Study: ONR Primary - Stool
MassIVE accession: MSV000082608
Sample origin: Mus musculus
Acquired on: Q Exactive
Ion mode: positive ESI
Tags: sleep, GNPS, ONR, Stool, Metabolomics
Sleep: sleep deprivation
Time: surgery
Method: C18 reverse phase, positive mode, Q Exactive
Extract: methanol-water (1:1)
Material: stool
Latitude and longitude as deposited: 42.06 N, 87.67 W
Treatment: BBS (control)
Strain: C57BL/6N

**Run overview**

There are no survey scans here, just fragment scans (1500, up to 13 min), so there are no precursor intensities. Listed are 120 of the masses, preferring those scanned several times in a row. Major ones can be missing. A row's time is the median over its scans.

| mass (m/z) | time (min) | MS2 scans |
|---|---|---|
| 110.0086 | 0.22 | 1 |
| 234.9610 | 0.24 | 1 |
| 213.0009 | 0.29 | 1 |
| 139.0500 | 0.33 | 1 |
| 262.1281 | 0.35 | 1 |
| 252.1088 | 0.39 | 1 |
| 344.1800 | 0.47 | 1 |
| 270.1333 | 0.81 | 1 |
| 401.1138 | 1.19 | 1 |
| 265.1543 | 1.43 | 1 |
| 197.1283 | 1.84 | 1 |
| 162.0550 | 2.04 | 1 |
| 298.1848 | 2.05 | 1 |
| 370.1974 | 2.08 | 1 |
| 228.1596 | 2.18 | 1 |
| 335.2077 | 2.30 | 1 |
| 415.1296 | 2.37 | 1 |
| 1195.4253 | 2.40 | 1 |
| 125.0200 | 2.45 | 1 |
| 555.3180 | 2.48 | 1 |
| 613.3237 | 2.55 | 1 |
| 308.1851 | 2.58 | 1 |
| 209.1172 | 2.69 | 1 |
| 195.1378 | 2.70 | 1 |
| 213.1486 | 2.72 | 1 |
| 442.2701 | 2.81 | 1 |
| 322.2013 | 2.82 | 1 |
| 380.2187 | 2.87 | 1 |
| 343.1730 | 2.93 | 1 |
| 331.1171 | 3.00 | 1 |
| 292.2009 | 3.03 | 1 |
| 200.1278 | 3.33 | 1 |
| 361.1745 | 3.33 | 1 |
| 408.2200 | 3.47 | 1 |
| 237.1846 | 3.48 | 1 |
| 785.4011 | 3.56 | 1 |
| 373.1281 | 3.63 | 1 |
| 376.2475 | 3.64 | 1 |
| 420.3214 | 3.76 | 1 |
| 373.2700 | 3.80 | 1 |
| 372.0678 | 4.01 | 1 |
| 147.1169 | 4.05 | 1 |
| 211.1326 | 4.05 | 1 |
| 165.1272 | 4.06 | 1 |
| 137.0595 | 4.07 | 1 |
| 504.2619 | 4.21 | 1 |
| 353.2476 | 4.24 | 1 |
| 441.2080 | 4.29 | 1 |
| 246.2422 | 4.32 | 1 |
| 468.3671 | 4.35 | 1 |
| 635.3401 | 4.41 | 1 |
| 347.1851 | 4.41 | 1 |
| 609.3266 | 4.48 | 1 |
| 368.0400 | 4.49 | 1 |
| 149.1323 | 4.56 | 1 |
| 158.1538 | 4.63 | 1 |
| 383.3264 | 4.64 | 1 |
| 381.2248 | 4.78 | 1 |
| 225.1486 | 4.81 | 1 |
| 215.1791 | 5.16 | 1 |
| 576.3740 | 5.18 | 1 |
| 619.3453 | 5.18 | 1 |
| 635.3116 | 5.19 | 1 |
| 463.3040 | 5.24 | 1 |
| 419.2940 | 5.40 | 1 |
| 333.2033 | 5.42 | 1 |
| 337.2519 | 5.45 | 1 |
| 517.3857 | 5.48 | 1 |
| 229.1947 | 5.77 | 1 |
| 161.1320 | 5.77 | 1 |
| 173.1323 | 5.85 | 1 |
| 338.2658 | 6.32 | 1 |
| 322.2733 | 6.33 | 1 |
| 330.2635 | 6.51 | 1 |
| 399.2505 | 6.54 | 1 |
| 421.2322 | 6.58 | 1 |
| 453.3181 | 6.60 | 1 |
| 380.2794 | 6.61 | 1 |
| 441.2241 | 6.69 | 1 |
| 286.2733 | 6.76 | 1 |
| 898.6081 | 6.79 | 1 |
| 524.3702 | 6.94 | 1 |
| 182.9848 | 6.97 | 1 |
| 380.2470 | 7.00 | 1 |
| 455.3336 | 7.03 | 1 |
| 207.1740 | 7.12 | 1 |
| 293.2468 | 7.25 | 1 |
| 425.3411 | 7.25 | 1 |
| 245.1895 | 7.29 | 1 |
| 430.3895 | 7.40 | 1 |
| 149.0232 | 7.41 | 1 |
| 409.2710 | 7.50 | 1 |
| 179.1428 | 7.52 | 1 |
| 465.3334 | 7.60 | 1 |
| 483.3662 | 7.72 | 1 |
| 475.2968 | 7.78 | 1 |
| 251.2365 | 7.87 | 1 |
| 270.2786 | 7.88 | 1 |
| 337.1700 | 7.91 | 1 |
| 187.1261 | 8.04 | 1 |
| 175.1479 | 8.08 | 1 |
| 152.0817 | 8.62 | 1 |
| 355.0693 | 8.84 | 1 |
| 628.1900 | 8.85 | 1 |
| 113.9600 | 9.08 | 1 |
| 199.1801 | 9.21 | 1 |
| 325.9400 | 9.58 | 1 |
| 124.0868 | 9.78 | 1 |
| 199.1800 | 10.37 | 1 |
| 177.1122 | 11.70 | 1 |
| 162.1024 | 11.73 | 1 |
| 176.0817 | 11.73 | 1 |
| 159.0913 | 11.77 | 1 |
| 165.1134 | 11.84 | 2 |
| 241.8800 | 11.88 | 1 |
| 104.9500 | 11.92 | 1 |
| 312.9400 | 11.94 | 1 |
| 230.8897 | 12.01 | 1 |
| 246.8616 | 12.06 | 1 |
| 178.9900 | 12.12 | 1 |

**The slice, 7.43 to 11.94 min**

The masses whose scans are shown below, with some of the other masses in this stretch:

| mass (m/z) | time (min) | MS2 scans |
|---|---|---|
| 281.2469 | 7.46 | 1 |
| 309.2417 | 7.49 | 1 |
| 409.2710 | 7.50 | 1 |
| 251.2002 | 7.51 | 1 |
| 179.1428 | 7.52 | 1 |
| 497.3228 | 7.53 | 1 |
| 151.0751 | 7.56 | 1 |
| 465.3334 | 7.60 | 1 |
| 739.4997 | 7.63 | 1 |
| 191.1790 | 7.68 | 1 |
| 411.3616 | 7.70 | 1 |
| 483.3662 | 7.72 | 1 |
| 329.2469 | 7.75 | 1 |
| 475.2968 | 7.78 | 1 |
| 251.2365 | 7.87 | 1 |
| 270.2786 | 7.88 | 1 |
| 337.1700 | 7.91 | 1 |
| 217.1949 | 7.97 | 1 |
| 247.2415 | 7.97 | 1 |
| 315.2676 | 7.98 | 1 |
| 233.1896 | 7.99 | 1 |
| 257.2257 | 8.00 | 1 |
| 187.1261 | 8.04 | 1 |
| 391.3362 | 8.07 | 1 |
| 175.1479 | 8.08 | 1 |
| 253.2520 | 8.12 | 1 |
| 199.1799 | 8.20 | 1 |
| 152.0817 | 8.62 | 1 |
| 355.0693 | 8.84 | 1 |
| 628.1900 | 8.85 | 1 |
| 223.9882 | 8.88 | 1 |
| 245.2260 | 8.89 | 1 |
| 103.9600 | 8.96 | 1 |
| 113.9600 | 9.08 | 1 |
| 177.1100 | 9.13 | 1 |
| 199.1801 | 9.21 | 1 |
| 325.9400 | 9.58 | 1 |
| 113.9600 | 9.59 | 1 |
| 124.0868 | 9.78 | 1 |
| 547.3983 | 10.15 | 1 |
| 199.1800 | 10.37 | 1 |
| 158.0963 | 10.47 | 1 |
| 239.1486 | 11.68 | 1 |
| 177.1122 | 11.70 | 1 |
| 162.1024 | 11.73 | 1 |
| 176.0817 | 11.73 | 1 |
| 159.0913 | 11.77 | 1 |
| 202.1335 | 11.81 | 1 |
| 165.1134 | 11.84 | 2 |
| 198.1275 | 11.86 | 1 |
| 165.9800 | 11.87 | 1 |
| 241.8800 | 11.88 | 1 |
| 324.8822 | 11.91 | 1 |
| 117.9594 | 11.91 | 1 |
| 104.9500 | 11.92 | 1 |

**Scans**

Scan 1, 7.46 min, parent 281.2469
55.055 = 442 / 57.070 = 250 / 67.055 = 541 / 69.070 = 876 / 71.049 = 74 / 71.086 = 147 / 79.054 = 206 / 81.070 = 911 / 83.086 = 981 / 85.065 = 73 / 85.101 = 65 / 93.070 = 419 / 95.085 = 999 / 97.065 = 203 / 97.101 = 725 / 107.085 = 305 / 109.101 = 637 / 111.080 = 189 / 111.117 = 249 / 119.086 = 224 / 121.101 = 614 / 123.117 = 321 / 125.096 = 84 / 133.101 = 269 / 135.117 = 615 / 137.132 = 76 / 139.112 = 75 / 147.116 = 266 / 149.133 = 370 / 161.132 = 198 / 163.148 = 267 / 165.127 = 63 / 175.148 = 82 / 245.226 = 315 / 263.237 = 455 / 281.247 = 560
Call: Composition C18H33O2+; not identified further. Class: Fatty Acyls.
Assigned peaks: 281.247 C18H33O2+ precursor; 263.237 C18H31O+; 245.226 C18H29+; 165.127 C11H17O+; 163.148 C12H19+; 149.133 C11H17+; 147.116 C11H15+; 139.112 C9H15O+; 137.132 C10H17+; 135.117 C10H15+; 133.101 C10H13+; 125.096 C8H13O+; 123.117 C9H15+; 121.101 C9H13+; 119.086 C9H11+; 111.117 C8H15+; 111.080 C7H11O+; 109.101 C8H13+; 107.085 C8H11+; 97.101 C7H13+; 97.065 C6H9O+; 95.085 C7H11+; 93.070 C7H9+; 85.101 C6H13+; 85.065 C5H9O+; 83.086 C6H11+; 81.070 C6H9+; 79.054 C6H7+; 71.086 C5H11+; 71.049 C4H7O+; 69.070 C5H9+; 67.055 C5H7+; 57.070 C4H9+; 55.055 C4H7+

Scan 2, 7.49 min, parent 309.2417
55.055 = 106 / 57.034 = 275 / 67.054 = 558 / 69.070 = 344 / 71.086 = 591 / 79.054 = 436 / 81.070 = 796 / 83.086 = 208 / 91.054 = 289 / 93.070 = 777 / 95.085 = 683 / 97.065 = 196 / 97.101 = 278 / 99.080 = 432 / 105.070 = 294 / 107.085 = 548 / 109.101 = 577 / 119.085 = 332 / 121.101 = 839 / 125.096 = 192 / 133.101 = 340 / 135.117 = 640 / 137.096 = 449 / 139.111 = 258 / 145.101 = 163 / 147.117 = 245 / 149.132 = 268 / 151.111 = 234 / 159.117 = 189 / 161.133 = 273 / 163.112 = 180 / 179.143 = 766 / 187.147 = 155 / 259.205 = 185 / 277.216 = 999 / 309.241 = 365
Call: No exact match. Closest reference: FA 18:3;O ([M+H]+ 295.2268), shifted by +14.0157 (+CH2). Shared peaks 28, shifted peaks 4. That gives C19H32O3 ([M+H]+). Most simply one more CH2 (methylated form or homolog), position undetermined. The link is tentative.
Assigned peaks: 309.241 C19H33O3+ precursor; 277.216 C18H29O2+; 179.143 C12H19O+; 163.112 C11H15O+; 161.133 C12H17+; 159.117 C12H15+; 151.111 C10H15O+; 149.132 C11H17+; 147.117 C11H15+; 145.101 C11H13+; 137.096 C9H13O+; 135.117 C10H15+; 133.101 C10H13+; 121.101 C9H13+; 119.085 C9H11+; 109.101 C8H13+; 107.085 C8H11+; 105.070 C8H9+; 99.080 C6H11O+; 97.101 C7H13+; 97.065 C6H9O+; 95.085 C7H11+; 93.070 C7H9+; 91.054 C7H7+; 83.086 C6H11+; 81.070 C6H9+; 79.054 C6H7+; 71.086 C5H11+; 69.070 C5H9+; 67.054 C5H7+; 55.055 C4H7+

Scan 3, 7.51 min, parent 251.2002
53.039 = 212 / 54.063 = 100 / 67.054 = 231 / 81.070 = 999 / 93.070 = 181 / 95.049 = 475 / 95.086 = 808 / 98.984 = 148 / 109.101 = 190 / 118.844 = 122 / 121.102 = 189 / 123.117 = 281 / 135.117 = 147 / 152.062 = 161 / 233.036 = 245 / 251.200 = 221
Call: Composition C16H27O2+; not identified further.
Assigned peaks: 251.200 C16H27O2+ precursor; 135.117 C10H15+; 123.117 C9H15+; 121.102 C9H13+; 109.101 C8H13+; 95.086 C7H11+; 95.049 C6H7O+; 93.070 C7H9+; 81.070 C6H9+; 67.054 C5H7+; 53.039 C4H5+

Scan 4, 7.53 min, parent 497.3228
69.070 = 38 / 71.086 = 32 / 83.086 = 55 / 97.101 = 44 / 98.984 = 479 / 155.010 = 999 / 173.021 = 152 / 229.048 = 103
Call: [M+H]+ of LPG O-18:1, C24H49O8P.
Assigned peaks: 229.048 C6H14O7P+; 173.021 C3H10O6P+; 155.010 C3H8O5P+; 98.984 H4O4P+; 97.101 C7H13+; 83.086 C6H11+

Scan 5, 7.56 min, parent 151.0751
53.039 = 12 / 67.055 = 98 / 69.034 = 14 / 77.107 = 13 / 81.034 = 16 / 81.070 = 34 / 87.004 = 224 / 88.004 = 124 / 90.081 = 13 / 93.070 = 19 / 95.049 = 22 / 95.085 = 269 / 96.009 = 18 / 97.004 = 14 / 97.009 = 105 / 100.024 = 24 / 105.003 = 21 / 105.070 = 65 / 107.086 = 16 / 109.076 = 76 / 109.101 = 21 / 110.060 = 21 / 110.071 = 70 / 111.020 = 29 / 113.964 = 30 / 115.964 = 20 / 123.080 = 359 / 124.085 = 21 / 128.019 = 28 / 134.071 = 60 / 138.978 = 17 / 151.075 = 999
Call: Composition C9H11O2+; not identified further.
Assigned peaks: 151.075 C9H11O2+ precursor; 123.080 C8H11O+; 107.086 C8H11+; 105.070 C8H9+; 95.085 C7H11+; 95.049 C6H7O+; 93.070 C7H9+; 81.070 C6H9+; 81.034 C5H5O+; 67.055 C5H7+

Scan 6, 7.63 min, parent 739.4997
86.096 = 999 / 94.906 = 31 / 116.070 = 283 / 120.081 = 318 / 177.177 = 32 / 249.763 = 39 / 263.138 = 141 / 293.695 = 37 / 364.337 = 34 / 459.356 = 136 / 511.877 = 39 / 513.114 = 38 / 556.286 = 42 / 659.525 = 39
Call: Likely formula C42H66N4O7 ([M+H]+, ion C42H67N4O7+).
Chance of each structure for C42H66N4O7 [M+H]+: CCCCCC=CCC=CCCCCCCCC(=O)NC(C(=O)NC(C(=O)NC(Cc1ccccc1)C(=O)N1CCCC1C(=O)O)C(C)CC)C(C)O (in silico): 0.18; not listed: 0.82
Assigned peaks: 263.138 C14H19N2O3+; 120.081 C8H10N+; 116.070 C5H10NO2+; 86.096 C5H12N+

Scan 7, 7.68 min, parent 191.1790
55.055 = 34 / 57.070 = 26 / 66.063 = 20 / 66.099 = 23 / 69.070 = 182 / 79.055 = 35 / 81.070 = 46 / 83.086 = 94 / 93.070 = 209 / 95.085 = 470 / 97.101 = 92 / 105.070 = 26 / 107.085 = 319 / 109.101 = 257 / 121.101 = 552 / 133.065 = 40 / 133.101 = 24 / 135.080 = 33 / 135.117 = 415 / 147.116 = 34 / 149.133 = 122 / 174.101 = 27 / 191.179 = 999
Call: Composition C14H23+; not identified further.
Assigned peaks: 191.179 C14H23+ precursor; 149.133 C11H17+; 147.116 C11H15+; 135.117 C10H15+; 133.101 C10H13+; 121.101 C9H13+; 109.101 C8H13+; 107.085 C8H11+; 105.070 C8H9+; 97.101 C7H13+; 95.085 C7H11+; 93.070 C7H9+; 83.086 C6H11+; 81.070 C6H9+; 79.055 C6H7+; 69.070 C5H9+; 57.070 C4H9+; 55.055 C4H7+

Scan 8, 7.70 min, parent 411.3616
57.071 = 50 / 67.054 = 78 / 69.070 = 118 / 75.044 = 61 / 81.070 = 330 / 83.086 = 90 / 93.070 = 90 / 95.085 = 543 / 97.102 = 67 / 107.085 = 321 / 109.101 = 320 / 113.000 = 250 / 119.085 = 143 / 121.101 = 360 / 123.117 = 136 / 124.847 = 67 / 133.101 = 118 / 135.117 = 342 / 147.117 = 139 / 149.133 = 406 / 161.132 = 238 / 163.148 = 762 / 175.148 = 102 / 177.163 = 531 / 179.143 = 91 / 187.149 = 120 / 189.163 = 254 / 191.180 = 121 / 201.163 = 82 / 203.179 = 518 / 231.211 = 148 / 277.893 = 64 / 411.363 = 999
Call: Composition C29H47O+; not identified further. Class: Prenol lipids.
Assigned peaks: 411.363 C29H47O+ precursor; 231.211 C17H27+; 203.179 C15H23+; 201.163 C15H21+; 191.180 C14H23+; 189.163 C14H21+; 187.149 C14H19+; 179.143 C12H19O+; 177.163 C13H21+; 175.148 C13H19+; 163.148 C12H19+; 161.132 C12H17+; 149.133 C11H17+; 147.117 C11H15+; 135.117 C10H15+; 133.101 C10H13+; 123.117 C9H15+; 121.101 C9H13+; 119.085 C9H11+; 109.101 C8H13+; 107.085 C8H11+; 97.102 C7H13+; 95.085 C7H11+; 93.070 C7H9+; 83.086 C6H11+; 81.070 C6H9+; 69.070 C5H9+; 67.054 C5H7+; 57.071 C4H9+

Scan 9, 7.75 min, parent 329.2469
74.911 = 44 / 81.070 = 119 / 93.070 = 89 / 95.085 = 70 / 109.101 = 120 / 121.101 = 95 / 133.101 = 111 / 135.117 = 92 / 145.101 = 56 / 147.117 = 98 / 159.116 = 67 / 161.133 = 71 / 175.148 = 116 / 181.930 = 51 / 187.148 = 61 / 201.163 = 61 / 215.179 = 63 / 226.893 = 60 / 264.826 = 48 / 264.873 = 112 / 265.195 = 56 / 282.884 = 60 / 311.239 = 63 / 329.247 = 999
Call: Composition C22H33O2+; not identified further.
Assigned peaks: 329.247 C22H33O2+ precursor; 265.195 C20H25+; 215.179 C16H23+; 201.163 C15H21+; 187.148 C14H19+; 175.148 C13H19+; 161.133 C12H17+; 159.116 C12H15+; 147.117 C11H15+; 145.101 C11H13+; 135.117 C10H15+; 133.101 C10H13+; 121.101 C9H13+; 109.101 C8H13+; 95.085 C7H11+; 93.070 C7H9+; 81.070 C6H9+

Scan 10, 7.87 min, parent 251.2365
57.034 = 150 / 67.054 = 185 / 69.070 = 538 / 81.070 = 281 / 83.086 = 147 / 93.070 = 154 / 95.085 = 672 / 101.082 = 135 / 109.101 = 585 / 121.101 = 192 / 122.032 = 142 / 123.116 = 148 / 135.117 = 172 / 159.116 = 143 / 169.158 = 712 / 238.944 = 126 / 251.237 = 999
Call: Composition C17H31O+; not identified further. Class: Organooxygen compounds.
Assigned peaks: 251.237 C17H31O+ precursor; 169.158 C11H21O+; 135.117 C10H15+; 123.116 C9H15+; 121.101 C9H13+; 109.101 C8H13+; 95.085 C7H11+; 93.070 C7H9+; 83.086 C6H11+; 81.070 C6H9+; 69.070 C5H9+; 67.054 C5H7+; 57.034 C3H5O+

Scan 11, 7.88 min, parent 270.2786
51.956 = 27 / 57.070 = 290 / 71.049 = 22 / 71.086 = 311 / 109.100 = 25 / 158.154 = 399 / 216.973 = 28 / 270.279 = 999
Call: Likely formula C17H35NO ([M+H]+, ion C17H36NO+).
Chance of each structure for C17H35NO [M+H]+: N,N-bis(2-ethylhexyl)formamide, CCCCC(CC)CN(C=O)CC(CC)CCCC: 0.28; N,N-dioctylformamide, CCCCCCCCN(C=O)CCCCCCCC: 0.06; N-octylnonanamide, CCCCCCCCNC(=O)CCCCCCCC: 0.04; not listed: 0.62
Assigned peaks: 270.279 C17H36NO+ precursor; 158.154 C9H20NO+; 109.100 C8H13+; 71.086 C5H11+; 71.049 C4H7O+; 57.070 C4H9+

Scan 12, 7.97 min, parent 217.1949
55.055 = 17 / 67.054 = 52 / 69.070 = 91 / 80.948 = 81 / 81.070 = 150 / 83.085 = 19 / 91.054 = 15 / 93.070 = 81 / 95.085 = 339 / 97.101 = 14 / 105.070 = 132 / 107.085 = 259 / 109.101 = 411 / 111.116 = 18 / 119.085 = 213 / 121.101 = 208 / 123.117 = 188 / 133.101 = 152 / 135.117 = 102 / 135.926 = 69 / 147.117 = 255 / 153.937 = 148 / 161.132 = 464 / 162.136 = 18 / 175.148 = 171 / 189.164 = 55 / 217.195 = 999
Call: Composition C16H25+; not identified further.
Assigned peaks: 217.195 C16H25+ precursor; 189.164 C14H21+; 175.148 C13H19+; 161.132 C12H17+; 147.117 C11H15+; 135.117 C10H15+; 133.101 C10H13+; 123.117 C9H15+; 121.101 C9H13+; 119.085 C9H11+; 109.101 C8H13+; 107.085 C8H11+; 105.070 C8H9+; 95.085 C7H11+; 93.070 C7H9+; 83.085 C6H11+; 81.070 C6H9+; 69.070 C5H9+; 67.054 C5H7+

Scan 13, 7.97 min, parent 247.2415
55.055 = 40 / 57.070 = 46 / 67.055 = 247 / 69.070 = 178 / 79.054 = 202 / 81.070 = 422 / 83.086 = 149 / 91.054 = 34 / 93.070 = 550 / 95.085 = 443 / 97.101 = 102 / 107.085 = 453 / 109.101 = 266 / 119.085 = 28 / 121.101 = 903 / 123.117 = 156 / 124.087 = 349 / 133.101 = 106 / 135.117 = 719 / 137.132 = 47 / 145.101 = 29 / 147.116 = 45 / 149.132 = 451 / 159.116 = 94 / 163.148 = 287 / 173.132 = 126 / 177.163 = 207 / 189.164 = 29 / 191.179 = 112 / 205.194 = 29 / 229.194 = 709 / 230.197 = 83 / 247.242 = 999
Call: Composition C18H31+; not identified further.
Assigned peaks: 247.242 C18H31+ precursor; 191.179 C14H23+; 177.163 C13H21+; 163.148 C12H19+; 149.132 C11H17+; 147.116 C11H15+; 137.132 C10H17+; 135.117 C10H15+; 133.101 C10H13+; 123.117 C9H15+; 121.101 C9H13+; 109.101 C8H13+; 107.085 C8H11+; 97.101 C7H13+; 95.085 C7H11+; 93.070 C7H9+; 83.086 C6H11+; 81.070 C6H9+; 79.054 C6H7+; 69.070 C5H9+; 67.055 C5H7+; 57.070 C4H9+; 55.055 C4H7+

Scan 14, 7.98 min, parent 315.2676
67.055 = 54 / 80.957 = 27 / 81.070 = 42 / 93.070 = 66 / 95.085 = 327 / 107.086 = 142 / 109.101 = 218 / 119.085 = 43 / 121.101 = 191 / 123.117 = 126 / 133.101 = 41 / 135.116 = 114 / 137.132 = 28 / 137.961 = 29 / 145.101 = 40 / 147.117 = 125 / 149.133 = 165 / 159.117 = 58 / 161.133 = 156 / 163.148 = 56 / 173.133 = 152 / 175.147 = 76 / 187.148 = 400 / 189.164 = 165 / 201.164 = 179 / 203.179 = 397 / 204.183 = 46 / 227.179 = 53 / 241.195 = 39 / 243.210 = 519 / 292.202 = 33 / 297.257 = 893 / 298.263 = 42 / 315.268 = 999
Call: Composition C22H35O+; not identified further.
Assigned peaks: 315.268 C22H35O+ precursor; 297.257 C22H33+; 243.210 C18H27+; 241.195 C18H25+; 227.179 C17H23+; 203.179 C15H23+; 201.164 C15H21+; 189.164 C14H21+; 187.148 C14H19+; 175.147 C13H19+; 173.133 C13H17+; 163.148 C12H19+; 161.133 C12H17+; 159.117 C12H15+; 149.133 C11H17+; 147.117 C11H15+; 145.101 C11H13+; 135.116 C10H15+; 133.101 C10H13+; 123.117 C9H15+; 121.101 C9H13+; 119.085 C9H11+; 109.101 C8H13+; 107.086 C8H11+; 95.085 C7H11+; 93.070 C7H9+; 81.070 C6H9+; 67.055 C5H7+

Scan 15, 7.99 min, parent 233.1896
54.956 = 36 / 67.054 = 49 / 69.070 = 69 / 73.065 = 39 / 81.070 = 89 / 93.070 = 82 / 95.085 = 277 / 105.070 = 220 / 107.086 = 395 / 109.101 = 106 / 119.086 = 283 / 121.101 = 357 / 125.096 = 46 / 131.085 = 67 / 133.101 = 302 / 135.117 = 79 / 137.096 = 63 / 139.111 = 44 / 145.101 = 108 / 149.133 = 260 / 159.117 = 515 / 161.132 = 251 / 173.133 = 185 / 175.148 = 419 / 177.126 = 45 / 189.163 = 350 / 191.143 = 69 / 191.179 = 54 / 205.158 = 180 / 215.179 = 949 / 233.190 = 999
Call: Composition C16H25O+; not identified further.
Assigned peaks: 233.190 C16H25O+ precursor; 215.179 C16H23+; 205.158 C14H21O+; 191.179 C14H23+; 191.143 C13H19O+; 189.163 C14H21+; 175.148 C13H19+; 173.133 C13H17+; 161.132 C12H17+; 159.117 C12H15+; 149.133 C11H17+; 145.101 C11H13+; 139.111 C9H15O+; 137.096 C9H13O+; 135.117 C10H15+; 133.101 C10H13+; 131.085 C10H11+; 125.096 C8H13O+; 121.101 C9H13+; 119.086 C9H11+; 109.101 C8H13+; 107.086 C8H11+; 105.070 C8H9+; 95.085 C7H11+; 93.070 C7H9+; 81.070 C6H9+; 73.065 C4H9O+; 69.070 C5H9+; 67.054 C5H7+

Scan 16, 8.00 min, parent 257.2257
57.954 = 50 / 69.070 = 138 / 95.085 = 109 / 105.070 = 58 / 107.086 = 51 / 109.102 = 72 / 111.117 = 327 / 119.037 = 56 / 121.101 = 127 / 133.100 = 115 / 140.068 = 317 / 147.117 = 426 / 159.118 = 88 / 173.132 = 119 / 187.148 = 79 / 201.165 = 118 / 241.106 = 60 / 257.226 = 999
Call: Composition C19H29+; not identified further.
Assigned peaks: 257.226 C19H29+ precursor; 187.148 C14H19+; 173.132 C13H17+; 147.117 C11H15+; 133.100 C10H13+; 121.101 C9H13+; 111.117 C8H15+; 109.102 C8H13+; 107.086 C8H11+; 105.070 C8H9+; 95.085 C7H11+; 69.070 C5H9+

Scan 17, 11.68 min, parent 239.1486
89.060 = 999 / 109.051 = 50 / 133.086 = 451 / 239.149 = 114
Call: Tentatively pentaethylene glycol, OCCOCCOCCOCCOCCO (C10H22O6, [M+H]+).
Chance of each structure for C10H22O6 [M+H]+: pentaethylene glycol, OCCOCCOCCOCCOCCO: 0.58; not listed: 0.42
Assigned peaks: 239.149 C10H23O6+ precursor; 133.086 C6H13O3+; 89.060 C4H9O2+

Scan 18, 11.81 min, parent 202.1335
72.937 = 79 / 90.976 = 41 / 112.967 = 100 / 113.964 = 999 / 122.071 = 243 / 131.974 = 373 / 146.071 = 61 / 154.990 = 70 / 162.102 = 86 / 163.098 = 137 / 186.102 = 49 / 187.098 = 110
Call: Tentative composition C12H16N3+. Another ion of the same compound would help confirm this. Much of the strong signal is not assigned to this ion.

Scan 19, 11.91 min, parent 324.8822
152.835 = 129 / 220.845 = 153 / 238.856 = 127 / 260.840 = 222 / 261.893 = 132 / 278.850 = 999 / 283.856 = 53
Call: Reads as inorganic or metal-containing ion.

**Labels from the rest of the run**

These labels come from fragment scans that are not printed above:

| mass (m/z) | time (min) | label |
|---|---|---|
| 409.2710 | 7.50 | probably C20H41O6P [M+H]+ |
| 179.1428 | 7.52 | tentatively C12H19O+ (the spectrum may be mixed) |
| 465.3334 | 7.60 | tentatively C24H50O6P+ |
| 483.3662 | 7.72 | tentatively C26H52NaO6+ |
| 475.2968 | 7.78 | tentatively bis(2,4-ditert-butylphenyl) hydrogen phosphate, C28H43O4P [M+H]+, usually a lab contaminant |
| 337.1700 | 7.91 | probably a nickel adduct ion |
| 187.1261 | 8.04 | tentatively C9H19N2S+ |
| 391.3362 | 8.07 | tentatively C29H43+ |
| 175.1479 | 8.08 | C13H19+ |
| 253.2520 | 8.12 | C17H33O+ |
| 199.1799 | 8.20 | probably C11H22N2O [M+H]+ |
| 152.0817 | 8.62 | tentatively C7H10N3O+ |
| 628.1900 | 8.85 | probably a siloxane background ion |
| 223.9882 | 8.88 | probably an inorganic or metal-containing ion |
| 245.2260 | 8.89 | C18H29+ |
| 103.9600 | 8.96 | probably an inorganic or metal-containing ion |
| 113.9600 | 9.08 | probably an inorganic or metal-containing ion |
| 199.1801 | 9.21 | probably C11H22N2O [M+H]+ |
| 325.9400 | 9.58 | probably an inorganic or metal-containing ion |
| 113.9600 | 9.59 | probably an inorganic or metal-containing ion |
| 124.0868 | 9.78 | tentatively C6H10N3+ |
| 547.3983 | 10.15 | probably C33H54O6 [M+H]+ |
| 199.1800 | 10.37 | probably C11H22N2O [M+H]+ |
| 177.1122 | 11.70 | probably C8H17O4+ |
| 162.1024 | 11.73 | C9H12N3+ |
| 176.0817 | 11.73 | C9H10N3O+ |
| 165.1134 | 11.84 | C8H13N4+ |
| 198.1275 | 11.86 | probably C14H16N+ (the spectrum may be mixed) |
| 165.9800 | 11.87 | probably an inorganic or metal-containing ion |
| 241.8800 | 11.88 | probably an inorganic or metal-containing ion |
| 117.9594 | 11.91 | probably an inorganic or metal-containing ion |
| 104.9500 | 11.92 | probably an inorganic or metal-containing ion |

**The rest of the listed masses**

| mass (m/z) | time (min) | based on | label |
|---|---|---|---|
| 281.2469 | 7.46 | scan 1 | C18H33O2+ |
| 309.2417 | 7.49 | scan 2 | probably C19H32O3 [M+H]+ |
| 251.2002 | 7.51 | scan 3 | C16H27O2+ |
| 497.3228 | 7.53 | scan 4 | LPG O-18:1, C24H49O8P [M+H]+ |
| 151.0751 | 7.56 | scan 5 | C9H11O2+ |
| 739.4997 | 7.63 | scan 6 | probably C42H66N4O7 [M+H]+ |
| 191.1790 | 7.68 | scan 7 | C14H23+ |
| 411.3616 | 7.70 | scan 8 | C29H47O+ |
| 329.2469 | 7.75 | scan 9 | C22H33O2+ |
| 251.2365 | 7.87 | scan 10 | C17H31O+ |
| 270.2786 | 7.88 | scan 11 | probably C17H35NO [M+H]+ |
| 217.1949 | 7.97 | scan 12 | C16H25+ |
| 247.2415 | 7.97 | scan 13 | C18H31+ |
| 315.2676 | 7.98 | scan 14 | C22H35O+ |
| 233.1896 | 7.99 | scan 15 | C16H25O+ |
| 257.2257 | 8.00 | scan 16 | C19H29+ |
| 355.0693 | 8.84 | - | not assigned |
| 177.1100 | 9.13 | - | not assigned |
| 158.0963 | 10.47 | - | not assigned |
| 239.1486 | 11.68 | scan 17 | tentatively pentaethylene glycol, C10H22O6 [M+H]+, usually a lab contaminant |
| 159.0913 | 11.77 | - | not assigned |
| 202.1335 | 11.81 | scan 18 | tentatively C12H16N3+ (the spectrum may be mixed) |
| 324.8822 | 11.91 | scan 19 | probably an inorganic or metal-containing ion |